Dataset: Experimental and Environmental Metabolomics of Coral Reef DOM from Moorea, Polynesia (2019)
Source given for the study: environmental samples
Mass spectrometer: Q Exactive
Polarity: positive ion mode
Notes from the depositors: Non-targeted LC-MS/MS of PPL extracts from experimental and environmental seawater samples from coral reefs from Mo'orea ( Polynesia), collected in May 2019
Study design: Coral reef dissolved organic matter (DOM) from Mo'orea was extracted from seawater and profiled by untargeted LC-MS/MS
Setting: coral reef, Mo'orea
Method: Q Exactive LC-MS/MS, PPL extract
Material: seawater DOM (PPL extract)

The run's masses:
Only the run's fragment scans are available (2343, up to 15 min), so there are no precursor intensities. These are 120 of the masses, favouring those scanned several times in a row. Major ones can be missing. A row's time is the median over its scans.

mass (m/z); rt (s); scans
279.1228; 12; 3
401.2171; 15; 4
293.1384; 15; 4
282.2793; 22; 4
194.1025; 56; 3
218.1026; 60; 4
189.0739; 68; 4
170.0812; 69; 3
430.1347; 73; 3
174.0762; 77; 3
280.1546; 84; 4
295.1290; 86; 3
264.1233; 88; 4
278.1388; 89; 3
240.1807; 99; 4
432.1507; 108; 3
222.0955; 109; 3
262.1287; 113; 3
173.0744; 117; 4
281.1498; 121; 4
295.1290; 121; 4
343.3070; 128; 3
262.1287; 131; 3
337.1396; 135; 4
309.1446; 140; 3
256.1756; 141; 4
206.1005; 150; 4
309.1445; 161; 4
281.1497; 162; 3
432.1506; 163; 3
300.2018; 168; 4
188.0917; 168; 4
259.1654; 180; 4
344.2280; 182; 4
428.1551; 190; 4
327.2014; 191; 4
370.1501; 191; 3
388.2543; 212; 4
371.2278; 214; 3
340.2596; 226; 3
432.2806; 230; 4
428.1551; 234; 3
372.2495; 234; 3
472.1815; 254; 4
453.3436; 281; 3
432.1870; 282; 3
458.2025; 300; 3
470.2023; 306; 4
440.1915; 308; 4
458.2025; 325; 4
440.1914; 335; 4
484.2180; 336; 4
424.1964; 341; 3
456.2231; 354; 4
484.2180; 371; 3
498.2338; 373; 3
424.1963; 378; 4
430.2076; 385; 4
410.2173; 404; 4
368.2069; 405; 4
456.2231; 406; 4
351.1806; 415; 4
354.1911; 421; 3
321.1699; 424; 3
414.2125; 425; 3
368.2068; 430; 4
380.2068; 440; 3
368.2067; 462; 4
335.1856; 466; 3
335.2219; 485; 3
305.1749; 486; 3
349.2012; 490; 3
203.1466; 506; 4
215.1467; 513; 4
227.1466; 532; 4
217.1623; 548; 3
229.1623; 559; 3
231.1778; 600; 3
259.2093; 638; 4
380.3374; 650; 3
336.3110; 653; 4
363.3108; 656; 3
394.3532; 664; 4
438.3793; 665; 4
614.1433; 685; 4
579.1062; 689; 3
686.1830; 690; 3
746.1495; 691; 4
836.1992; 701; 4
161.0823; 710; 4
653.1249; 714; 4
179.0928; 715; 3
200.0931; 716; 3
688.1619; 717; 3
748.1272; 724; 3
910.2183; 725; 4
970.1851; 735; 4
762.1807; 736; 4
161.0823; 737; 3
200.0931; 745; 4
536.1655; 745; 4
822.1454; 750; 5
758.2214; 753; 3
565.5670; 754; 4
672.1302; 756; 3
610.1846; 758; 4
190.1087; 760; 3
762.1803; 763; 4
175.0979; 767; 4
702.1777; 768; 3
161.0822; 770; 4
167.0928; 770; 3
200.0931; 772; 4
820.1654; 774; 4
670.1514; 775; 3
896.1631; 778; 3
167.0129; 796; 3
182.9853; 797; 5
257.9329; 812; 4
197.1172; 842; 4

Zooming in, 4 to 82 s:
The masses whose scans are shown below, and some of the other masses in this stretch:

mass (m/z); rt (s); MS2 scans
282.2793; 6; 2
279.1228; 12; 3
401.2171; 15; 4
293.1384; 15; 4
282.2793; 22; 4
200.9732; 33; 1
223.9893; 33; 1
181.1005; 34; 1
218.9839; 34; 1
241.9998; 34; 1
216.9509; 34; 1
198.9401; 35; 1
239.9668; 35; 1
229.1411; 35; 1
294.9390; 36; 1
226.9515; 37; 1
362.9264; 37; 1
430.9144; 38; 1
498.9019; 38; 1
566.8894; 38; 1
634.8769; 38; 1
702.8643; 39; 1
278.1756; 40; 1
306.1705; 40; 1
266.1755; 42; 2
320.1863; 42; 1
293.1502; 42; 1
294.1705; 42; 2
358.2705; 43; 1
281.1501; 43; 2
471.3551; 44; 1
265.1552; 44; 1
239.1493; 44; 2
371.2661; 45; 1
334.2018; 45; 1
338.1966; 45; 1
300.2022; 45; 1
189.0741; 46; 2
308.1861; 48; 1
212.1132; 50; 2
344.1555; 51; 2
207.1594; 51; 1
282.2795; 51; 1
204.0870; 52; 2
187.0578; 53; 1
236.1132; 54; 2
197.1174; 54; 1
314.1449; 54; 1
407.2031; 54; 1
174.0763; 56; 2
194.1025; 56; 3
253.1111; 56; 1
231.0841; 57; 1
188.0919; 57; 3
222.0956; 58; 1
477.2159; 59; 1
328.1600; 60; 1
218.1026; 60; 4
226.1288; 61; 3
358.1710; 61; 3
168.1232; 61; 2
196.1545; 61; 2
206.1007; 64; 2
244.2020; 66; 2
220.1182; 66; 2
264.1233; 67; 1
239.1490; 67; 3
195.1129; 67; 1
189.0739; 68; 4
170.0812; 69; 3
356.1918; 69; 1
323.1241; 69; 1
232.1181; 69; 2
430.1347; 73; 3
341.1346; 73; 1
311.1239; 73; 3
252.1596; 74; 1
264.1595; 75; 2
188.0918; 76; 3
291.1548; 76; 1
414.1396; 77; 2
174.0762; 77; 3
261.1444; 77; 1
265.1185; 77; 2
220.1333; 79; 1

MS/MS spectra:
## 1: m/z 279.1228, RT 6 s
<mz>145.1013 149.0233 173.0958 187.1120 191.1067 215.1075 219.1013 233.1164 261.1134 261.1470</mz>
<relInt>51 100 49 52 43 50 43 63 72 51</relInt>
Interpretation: Mass differences fit H2O to 261.1134, CH2O2 to 233.1164, C2H4O2 to 219.1013, CH2O2 + H2O to 215.1075. Fragments with one fitting formula: 145.1013 C11H13+. No formula scored well. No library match.

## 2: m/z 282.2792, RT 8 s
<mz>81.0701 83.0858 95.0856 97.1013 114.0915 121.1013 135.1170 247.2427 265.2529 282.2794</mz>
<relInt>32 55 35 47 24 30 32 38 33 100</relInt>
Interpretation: Tentatively the lipid FA 18:1 amide (C18H35NO, [M+H]+).
Peak assignments:
  81.0701 C6H9+
  83.0858 C6H11+ loss of C12H25NO
  95.0856 C7H11+ loss of C11H25NO
  97.1013 C7H13+ loss of C11H23NO
  114.0915 C6H12NO+ loss of C12H24
  121.1013 C9H13+
  135.1170 C10H15+
  247.2427 C18H31+ loss of H2O + NH3
  265.2529 C18H33O+ loss of NH3
  282.2794 C18H36NO+ precursor

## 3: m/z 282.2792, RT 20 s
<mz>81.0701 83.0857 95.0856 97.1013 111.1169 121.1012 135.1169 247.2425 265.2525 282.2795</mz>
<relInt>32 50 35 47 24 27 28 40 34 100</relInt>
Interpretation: Tentatively the lipid FA 18:1 amide (C18H35NO, [M+H]+).
Peak assignments:
  81.0701 C6H9+
  83.0857 C6H11+ loss of C12H25NO
  95.0856 C7H11+ loss of C11H25NO
  97.1013 C7H13+ loss of C11H23NO
  111.1169 C8H15+ loss of C10H21NO
  121.1012 C9H13+
  135.1169 C10H15+
  247.2425 C18H31+ loss of H2O + NH3
  265.2525 C18H33O+ loss of NH3
  282.2795 C18H36NO+ precursor

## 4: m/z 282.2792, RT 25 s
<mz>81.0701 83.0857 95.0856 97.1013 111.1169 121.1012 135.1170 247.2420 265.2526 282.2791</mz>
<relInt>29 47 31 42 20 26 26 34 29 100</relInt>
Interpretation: Tentatively the lipid FA 18:1 amide (C18H35NO, [M+H]+).
Peak assignments:
  81.0701 C6H9+
  83.0857 C6H11+ loss of C12H25NO
  95.0856 C7H11+ loss of C11H25NO
  97.1013 C7H13+ loss of C11H23NO
  111.1169 C8H15+ loss of C10H21NO
  121.1012 C9H13+
  135.1170 C10H15+
  247.2420 C18H31+ loss of H2O + NH3
  265.2526 C18H33O+ loss of NH3
  282.2791 C18H36NO+ precursor

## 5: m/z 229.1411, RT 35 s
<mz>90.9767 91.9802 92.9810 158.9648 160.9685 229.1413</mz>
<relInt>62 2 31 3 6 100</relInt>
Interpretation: Likely inorganic or metal-containing ion.

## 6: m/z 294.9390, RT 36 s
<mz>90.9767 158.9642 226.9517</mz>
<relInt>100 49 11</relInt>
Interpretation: Likely salt cluster ion.

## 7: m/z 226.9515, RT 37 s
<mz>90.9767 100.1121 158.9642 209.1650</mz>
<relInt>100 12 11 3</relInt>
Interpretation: Likely salt cluster ion.

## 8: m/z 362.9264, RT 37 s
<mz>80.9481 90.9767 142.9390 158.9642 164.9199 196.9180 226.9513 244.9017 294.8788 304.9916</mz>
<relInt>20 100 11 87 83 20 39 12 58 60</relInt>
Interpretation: Likely salt cluster ion.

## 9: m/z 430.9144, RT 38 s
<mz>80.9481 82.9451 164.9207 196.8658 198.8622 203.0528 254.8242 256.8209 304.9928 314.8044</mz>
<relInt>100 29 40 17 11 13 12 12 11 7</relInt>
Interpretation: Likely salt cluster ion.

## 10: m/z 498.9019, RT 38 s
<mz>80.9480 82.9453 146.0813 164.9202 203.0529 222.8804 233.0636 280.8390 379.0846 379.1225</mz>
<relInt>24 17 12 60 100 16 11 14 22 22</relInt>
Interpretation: Likely salt cluster ion. This scan alone may not settle the call.

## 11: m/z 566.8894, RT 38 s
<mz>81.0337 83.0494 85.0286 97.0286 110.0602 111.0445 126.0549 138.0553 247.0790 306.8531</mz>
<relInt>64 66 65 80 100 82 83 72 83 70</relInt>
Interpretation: Likely salt cluster ion. This scan alone may not settle the call.

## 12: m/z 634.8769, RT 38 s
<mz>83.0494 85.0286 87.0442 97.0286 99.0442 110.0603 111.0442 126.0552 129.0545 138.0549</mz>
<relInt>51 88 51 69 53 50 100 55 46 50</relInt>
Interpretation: Likely salt cluster ion. This scan alone may not settle the call.

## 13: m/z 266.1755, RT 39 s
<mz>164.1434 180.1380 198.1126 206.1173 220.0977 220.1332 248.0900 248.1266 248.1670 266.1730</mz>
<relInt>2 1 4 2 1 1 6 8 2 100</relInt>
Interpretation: Mass differences fit C2H6O to 220.1332, C5H8 to 198.1126. Fragments with one fitting formula: 164.1434 C11H18N+. No formula scored well. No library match.

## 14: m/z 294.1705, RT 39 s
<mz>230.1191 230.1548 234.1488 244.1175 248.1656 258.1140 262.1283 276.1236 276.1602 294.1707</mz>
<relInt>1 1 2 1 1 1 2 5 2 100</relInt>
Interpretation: The ion is C16H24NO4+. This scan alone may not settle the call.
Peak assignments:
  230.1548 C15H20NO+ loss of CH2O2 + H2O
  234.1488 C14H20NO2+ loss of C2H4O2
  248.1656 C15H22NO2+ loss of CH2O2
  276.1602 C16H22NO3+ loss of H2O
  294.1707 C16H24NO4+ precursor

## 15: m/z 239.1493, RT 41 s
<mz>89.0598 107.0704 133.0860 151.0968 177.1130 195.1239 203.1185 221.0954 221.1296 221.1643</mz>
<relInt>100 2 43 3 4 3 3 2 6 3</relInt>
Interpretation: Likely pentaethylene glycol, OCCOCCOCCOCCOCCO (C10H22O6, [M+H]+).
Possible structures for C10H22O6 [M+H]+ (probability):
  0.84 pentaethylene glycol, OCCOCCOCCOCCOCCO
  0.16 something else
Peak assignments:
  89.0598 C4H9O2+ (*CCOCCO)
  133.0860 C6H13O3+ (*CCOCCOCCO)

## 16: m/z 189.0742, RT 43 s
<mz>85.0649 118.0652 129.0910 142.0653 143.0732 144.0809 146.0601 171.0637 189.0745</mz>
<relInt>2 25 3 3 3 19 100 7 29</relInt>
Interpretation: No formula scored well. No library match.

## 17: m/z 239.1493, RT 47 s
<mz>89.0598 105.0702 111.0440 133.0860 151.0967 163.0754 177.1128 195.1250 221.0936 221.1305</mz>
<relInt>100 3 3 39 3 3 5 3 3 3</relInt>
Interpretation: Likely pentaethylene glycol, OCCOCCOCCOCCOCCO (C10H22O6, [M+H]+). Class: Organooxygen compounds.
Possible structures for C10H22O6 [M+H]+ (probability):
  0.86 pentaethylene glycol, OCCOCCOCCOCCOCCO
  0.14 something else
Peak assignments:
  89.0598 C4H9O2+ (*CCOCCO)
  133.0860 C6H13O3+ (*CCOCCOCCO)
  177.1128 C8H17O4+ (*CCOCCOCCOCCO)

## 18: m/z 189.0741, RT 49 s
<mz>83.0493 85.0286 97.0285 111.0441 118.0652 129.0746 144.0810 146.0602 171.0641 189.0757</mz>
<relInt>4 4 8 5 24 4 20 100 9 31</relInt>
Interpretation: Ion formula probably C12H13S+. Another ion of the same compound would help confirm this. Some main peaks are unassigned, so the spectrum may be mixed.

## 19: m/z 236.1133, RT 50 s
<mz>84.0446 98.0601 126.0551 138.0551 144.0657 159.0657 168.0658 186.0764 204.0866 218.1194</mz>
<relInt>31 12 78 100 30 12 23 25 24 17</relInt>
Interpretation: [M+H]+ of C9H17NO6; probably Methyl 2-acetamido-2-deoxy-glucopyranoside, COC1OC(CO)C(O)C(O)C1NC(C)=O or a near isomer.
Peak assignments:
  84.0446 C4H6NO+ loss of C5H12O5
  98.0601 C5H8NO+ loss of C4H10O5
  126.0551 C6H8NO2+
  138.0551 C7H8NO2+
  144.0657 C6H10NO3+ loss of C3H8O3
  159.0657 C7H11O4+ loss of C2H7NO2
  168.0658 C8H10NO3+
  186.0764 C8H12NO4+
  204.0866 C8H14NO5+ loss of CH4O

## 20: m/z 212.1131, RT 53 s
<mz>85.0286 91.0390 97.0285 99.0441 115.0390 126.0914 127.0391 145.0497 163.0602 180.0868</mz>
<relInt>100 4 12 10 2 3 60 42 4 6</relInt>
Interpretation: [M+NH4]+ of C7H14O6; a weak lead is Methyl beta-galactoside, COC1OC(CO)C(O)C(O)C1O or something close to it. Class: Organooxygen compounds.
Peak assignments:
  85.0286 C4H5O2+
  91.0390 C3H7O3+ loss of C4H11NO3
  97.0285 C5H5O2+
  99.0441 C5H7O2+
  127.0391 C6H7O3+
  145.0497 C6H9O4+
  163.0602 C6H11O5+
  180.0868 C6H14NO5+ loss of CH4O

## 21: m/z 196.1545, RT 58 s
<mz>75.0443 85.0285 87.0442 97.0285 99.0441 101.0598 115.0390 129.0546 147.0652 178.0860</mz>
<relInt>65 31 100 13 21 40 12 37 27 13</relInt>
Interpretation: Ion C8H22NO4+, likely [M+NH4]+ of C8H18O4; structure open.
Peak assignments:
  75.0443 C3H7O2+
  85.0285 C4H5O2+
  87.0442 C4H7O2+
  99.0441 C5H7O2+
  101.0598 C5H9O2+

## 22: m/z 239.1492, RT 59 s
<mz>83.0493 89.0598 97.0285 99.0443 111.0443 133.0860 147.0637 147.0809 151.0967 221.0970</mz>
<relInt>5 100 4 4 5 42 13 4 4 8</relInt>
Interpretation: [M+H]+ of C10H22O6; a weak lead is pentaethylene glycol, OCCOCCOCCOCCOCCO or something close to it.
Possible structures for C10H22O6 [M+H]+ (probability):
  0.43 pentaethylene glycol, OCCOCCOCCOCCOCCO
  0.57 something else
Peak assignments:
  83.0493 C5H7O+
  89.0598 C4H9O2+ loss of C6H14O4
  97.0285 C5H5O2+
  111.0443 C6H7O2+
  133.0860 C6H13O3+ loss of C4H10O3
  151.0967 C6H15O4+ loss of C4H8O2

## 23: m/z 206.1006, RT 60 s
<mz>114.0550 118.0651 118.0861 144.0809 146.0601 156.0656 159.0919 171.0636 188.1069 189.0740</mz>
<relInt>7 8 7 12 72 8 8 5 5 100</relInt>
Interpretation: Mass differences fit NH3 to 189.0740. Fragments with one fitting formula: 144.0809 C10H10N+, 118.0861 C5H12NO2+, 118.0651 C8H8N+, 114.0550 C5H8NO2+. No formula scored well. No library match.

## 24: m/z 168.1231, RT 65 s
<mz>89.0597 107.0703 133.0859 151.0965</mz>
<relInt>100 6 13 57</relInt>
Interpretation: Likely Triethylene glycol, OCCOCCOCCO (C6H14O4, [M+NH4]+). Class: Organooxygen compounds.
Possible structures for C6H14O4 [M+NH4]+ (probability):
  0.81 Triethylene glycol, OCCOCCOCCO
  0.19 something else
Peak assignments:
  89.0597 C4H9O2+ (*CCOCCO)
  107.0703 C4H11O3+ (*OCCOCCO)
  133.0859 C6H13O3+ loss of H2O + NH3
  151.0965 C6H15O4+ loss of NH3

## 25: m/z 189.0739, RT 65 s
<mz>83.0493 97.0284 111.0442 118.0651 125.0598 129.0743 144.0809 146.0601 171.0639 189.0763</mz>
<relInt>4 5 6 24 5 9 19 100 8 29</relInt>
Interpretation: Ion formula probably C12H13S+. Another ion of the same compound would help confirm this. Some main peaks are unassigned, so the spectrum may be mixed.

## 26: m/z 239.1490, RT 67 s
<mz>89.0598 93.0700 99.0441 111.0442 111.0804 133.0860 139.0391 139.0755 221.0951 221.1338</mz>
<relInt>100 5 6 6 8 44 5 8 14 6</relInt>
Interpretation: Likely pentaethylene glycol, OCCOCCOCCOCCOCCO (C10H22O6, [M+H]+).
Possible structures for C10H22O6 [M+H]+ (probability):
  0.75 pentaethylene glycol, OCCOCCOCCOCCOCCO
  0.25 something else
Peak assignments:
  89.0598 C4H9O2+ (*CCOCCO)
  93.0700 C7H9+
  99.0441 C5H7O2+
  111.0442 C6H7O2+
  111.0804 C7H11O+
  133.0860 C6H13O3+ (*CCOCCOCCO)
  139.0755 C8H11O2+

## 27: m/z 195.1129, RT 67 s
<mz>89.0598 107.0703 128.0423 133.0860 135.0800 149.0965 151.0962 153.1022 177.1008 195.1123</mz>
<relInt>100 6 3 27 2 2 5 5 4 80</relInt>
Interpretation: Ion C10H15N2O2+, likely [M+H]+ of C10H14N2O2; structure open.
Possible structures for C10H14N2O2 [M+H]+ (probability):
  0.11 O=C1C2CCCN2C(=O)C2CCCN12
  0.04 Laccarin, CC(O)=C1C(O)=NC2C1=NCCC2C
  0.85 something else
Peak assignments:
  153.1022 C8H13N2O+ loss of C2H2O
  195.1123 C10H15N2O2+ precursor

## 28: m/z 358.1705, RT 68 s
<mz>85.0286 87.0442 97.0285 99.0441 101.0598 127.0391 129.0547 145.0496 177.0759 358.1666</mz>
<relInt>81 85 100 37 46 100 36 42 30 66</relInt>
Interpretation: Fragments with one fitting formula: 145.0496 C6H9O4+, 129.0547 C6H9O3+, 127.0391 C6H7O3+, 101.0598 C5H9O2+, 99.0441 C5H7O2+, 97.0285 C5H5O2+, 87.0442 C4H7O2+, 85.0286 C4H5O2+. No formula scored well. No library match.

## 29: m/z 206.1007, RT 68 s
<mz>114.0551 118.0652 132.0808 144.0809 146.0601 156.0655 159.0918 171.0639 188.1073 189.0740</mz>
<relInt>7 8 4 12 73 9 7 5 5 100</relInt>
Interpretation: Mass differences fit NH3 to 189.0740. Fragments with one fitting formula: 144.0809 C10H10N+, 118.0652 C8H8N+, 114.0551 C5H8NO2+. No formula scored well. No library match.

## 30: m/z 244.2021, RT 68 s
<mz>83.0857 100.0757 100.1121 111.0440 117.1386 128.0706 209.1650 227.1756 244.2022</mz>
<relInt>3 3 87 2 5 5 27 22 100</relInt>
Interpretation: [M+H]+ of C12H25N3O2; best candidate, uncertain: N'-(6-aminohexyl)hexanediamide, NCCCCCCNC(=O)CCCCC(N)=O.
Possible structures for C12H25N3O2 [M+H]+ (probability):
  0.52 N'-(6-aminohexyl)hexanediamide, NCCCCCCNC(=O)CCCCC(N)=O
  0.48 something else
Peak assignments:
  100.1121 C6H14N+ loss of C6H12N2O2
  117.1386 C6H17N2+ loss of C6H9NO2
  128.0706 C6H10NO2+ loss of C6H16N2
  209.1650 C12H21N2O+ loss of H2O + NH3
  227.1756 C12H23N2O2+ loss of NH3
  244.2022 C12H26N3O2+ precursor

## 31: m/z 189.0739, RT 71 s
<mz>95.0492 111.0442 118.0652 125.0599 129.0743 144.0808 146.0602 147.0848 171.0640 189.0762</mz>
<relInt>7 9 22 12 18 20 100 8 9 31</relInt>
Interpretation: Fragments with one fitting formula: 125.0599 C7H9O2+, 111.0442 C6H7O2+, 95.0492 C6H7O+. No formula scored well. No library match.

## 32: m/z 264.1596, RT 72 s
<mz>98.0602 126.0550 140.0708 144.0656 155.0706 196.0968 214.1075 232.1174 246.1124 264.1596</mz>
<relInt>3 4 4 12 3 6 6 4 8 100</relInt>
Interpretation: Ion formula probably C15H22NO3+.
Peak assignments:
  98.0602 C5H8NO+ loss of C10H14O2
  126.0550 C6H8NO2+ loss of C9H14O
  140.0708 C7H10NO2+ loss of C8H12O
  144.0656 C6H10NO3+ loss of C9H12
  155.0706 C8H11O3+ loss of C7H11N
  196.0968 C10H14NO3+ loss of C5H8
  264.1596 C15H22NO3+ precursor

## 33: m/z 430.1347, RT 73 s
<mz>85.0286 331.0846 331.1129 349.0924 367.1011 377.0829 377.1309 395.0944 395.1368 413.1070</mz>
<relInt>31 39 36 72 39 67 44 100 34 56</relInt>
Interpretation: The ion is C18H24NO11+.
Peak assignments:
  85.0286 C4H5O2+
  349.0924 C17H17O8+
  367.1011 C17H19O9+ loss of CH5NO2
  377.1309 C15H23NO10+•
  413.1070 C18H21O11+ loss of NH3

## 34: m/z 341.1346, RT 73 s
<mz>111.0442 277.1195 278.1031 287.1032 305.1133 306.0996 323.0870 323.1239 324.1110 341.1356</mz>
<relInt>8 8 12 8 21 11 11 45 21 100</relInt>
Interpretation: Ion C15H21N2O7+, likely [M+H]+ of C15H20N2O7; structure open. Class: Carboxylic acids and derivatives.
Peak assignments:
  111.0442 C6H7O2+
  277.1195 C14H17N2O4+ loss of CH2O2 + H2O
  278.1031 C14H16NO5+ loss of CH5NO2
  287.1032 C15H15N2O4+ loss of 3 H2O
  305.1133 C15H17N2O5+ loss of 2 H2O
  323.1239 C15H19N2O6+ loss of H2O
  341.1356 C15H21N2O7+ precursor

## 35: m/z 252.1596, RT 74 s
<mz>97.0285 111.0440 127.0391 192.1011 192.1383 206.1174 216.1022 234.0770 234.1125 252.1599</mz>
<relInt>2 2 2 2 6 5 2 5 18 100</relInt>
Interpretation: Ion formula probably C14H22NO3+.

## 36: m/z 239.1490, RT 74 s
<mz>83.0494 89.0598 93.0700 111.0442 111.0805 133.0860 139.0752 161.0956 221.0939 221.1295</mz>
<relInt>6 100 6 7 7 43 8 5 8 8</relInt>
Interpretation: Fragments with one fitting formula: 133.0860 C6H13O3+, 89.0598 C4H9O2+. Tentative formulas, best first: C10H23O6+, score 0.47. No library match.

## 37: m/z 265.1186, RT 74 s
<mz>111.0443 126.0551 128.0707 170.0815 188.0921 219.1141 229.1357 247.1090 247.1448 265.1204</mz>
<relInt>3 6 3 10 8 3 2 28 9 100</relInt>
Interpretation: Mass differences fit H2O to 247.1090. Fragments with one fitting formula: 170.0815 C8H12NO3+, 128.0707 C6H10NO2+, 126.0551 C6H8NO2+, 111.0443 C6H7O2+. No formula scored well. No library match.

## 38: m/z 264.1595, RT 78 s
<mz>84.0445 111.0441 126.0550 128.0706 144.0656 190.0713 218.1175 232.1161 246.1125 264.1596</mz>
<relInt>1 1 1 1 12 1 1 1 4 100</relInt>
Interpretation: Ion formula probably C15H22NO3+.
Peak assignments:
  84.0445 C4H6NO+ loss of C11H16O2
  111.0441 C6H7O2+ loss of C9H15NO
  126.0550 C6H8NO2+ loss of C9H14O
  128.0706 C6H10NO2+ loss of C9H12O
  144.0656 C6H10NO3+ loss of C9H12
  218.1175 C13H16NO2+ loss of C2H6O
  264.1596 C15H22NO3+ precursor

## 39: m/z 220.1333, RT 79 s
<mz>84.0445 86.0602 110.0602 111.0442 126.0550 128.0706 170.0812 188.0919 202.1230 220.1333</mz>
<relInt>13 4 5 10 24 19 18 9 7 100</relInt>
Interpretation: Ion C13H18NO2+, likely [M+H]+ of C13H17NO2; structure open.
Peak assignments:
  84.0445 C4H6NO+ loss of C9H12O
  86.0602 C4H8NO+ loss of C9H10O
  110.0602 C6H8NO+ loss of C7H10O
  111.0442 C6H7O2+ loss of C7H11N
  126.0550 C6H8NO2+ loss of C7H10
  128.0706 C6H10NO2+ loss of C7H8
  202.1230 C13H16NO+ loss of H2O
  220.1333 C13H18NO2+ precursor

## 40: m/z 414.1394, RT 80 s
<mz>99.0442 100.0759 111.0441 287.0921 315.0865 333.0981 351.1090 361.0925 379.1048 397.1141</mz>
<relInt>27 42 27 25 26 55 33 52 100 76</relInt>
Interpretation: The ion is C18H24NO10+.
Peak assignments:
  99.0442 C5H7O2+
  111.0441 C6H7O2+
  287.0921 C16H15O5+
  315.0865 C17H15O6+
  333.0981 C17H17O7+
  351.1090 C17H19O8+ loss of CH5NO2
  361.0925 C18H17O8+ loss of 2 H2O + NH3
  397.1141 C18H21O10+ loss of NH3

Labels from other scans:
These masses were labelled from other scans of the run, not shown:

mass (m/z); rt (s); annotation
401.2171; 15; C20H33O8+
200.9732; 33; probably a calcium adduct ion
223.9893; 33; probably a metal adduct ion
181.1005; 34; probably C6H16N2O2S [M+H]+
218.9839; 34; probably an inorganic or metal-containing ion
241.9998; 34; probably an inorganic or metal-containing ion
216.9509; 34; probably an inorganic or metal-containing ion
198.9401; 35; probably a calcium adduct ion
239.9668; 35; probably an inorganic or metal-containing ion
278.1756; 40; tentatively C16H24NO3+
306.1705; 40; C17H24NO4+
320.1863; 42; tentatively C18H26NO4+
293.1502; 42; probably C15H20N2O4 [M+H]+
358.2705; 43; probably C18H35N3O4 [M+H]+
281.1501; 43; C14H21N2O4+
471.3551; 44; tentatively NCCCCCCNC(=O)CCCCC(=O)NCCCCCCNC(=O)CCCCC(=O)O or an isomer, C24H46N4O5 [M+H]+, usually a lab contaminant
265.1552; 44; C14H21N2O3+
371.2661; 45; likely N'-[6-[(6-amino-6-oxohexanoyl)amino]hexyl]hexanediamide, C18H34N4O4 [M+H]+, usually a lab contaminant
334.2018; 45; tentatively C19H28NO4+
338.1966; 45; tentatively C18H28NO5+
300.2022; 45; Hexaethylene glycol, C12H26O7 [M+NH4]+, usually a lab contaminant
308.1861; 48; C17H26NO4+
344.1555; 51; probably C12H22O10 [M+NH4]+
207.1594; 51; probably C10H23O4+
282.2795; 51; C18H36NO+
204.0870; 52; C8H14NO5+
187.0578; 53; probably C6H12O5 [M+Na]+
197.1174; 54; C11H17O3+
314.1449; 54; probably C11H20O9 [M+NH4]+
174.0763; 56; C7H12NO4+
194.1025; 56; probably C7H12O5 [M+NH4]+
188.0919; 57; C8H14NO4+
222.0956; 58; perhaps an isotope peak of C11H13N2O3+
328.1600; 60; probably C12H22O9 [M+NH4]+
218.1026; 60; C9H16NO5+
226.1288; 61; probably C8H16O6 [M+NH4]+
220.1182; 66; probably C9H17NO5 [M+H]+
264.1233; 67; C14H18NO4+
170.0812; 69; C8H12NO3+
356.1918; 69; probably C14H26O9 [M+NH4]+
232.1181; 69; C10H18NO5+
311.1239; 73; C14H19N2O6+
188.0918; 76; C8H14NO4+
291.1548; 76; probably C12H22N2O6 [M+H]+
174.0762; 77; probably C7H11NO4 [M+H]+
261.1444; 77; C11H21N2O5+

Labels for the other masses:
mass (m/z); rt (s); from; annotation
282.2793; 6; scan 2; tentatively FA 18:1 amide, C18H35NO [M+H]+, usually a lab contaminant
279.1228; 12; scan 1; not assigned
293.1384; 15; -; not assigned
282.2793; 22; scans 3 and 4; tentatively FA 18:1 amide, C18H35NO [M+H]+, usually a lab contaminant
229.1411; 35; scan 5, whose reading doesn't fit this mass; not assigned
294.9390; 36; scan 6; probably a salt cluster ion
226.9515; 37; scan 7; probably a salt cluster ion
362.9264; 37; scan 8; probably a salt cluster ion
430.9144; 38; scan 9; probably a salt cluster ion
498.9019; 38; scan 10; probably a salt cluster ion
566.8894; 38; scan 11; probably a salt cluster ion
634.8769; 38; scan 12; probably a salt cluster ion
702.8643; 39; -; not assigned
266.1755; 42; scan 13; not assigned
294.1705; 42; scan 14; probably C16H24NO4+
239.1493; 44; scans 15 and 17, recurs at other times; likely pentaethylene glycol, C10H22O6 [M+H]+, usually a lab contaminant (perhaps background, or a peak's tail)
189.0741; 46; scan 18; tentatively C12H13S+ (the spectrum may be mixed)
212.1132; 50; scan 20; tentatively Methyl beta-galactoside or an isomer, C7H14O6 [M+NH4]+
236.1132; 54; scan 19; likely Methyl 2-acetamido-2-deoxy-glucopyranoside or an isomer, C9H17NO6 [M+H]+
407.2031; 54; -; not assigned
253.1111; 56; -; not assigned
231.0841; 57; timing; probably [M+Na]+ of the molecule that gives 226.1288 (C8H16O6)
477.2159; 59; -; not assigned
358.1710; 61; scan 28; not assigned
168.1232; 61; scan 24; likely Triethylene glycol, C6H14O4 [M+NH4]+, usually a lab contaminant
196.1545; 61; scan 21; probably C8H18O4 [M+NH4]+
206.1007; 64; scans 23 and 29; not assigned
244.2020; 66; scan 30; tentatively N'-(6-aminohexyl)hexanediamide, C12H25N3O2 [M+H]+, usually a lab contaminant
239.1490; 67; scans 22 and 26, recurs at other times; likely pentaethylene glycol, C10H22O6 [M+H]+, usually a lab contaminant (perhaps background, or a peak's tail)
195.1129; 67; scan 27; probably C10H14N2O2 [M+H]+
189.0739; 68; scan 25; tentatively C12H13S+ (the spectrum may be mixed)
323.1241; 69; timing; probably [M+H-H2O]+ of the molecule that gives 341.1346 (C15H20N2O7)
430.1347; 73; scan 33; C18H24NO11+
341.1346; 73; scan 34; probably C15H20N2O7 [M+H]+
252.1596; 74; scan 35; tentatively C14H22NO3+
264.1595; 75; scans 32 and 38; tentatively C15H22NO3+
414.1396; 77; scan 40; C18H24NO10+
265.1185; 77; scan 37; not assigned
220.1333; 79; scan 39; probably C13H17NO2 [M+H]+

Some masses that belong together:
- At 61 s, 2 masses probably come from one molecule, C8H16O6: 226.1288 [M+NH4]+ and 231.0841 [M+Na]+.
- At 73 s, 2 masses probably come from one molecule, C15H20N2O7: 341.1346 [M+H]+ and 323.1241 [M+H-H2O]+.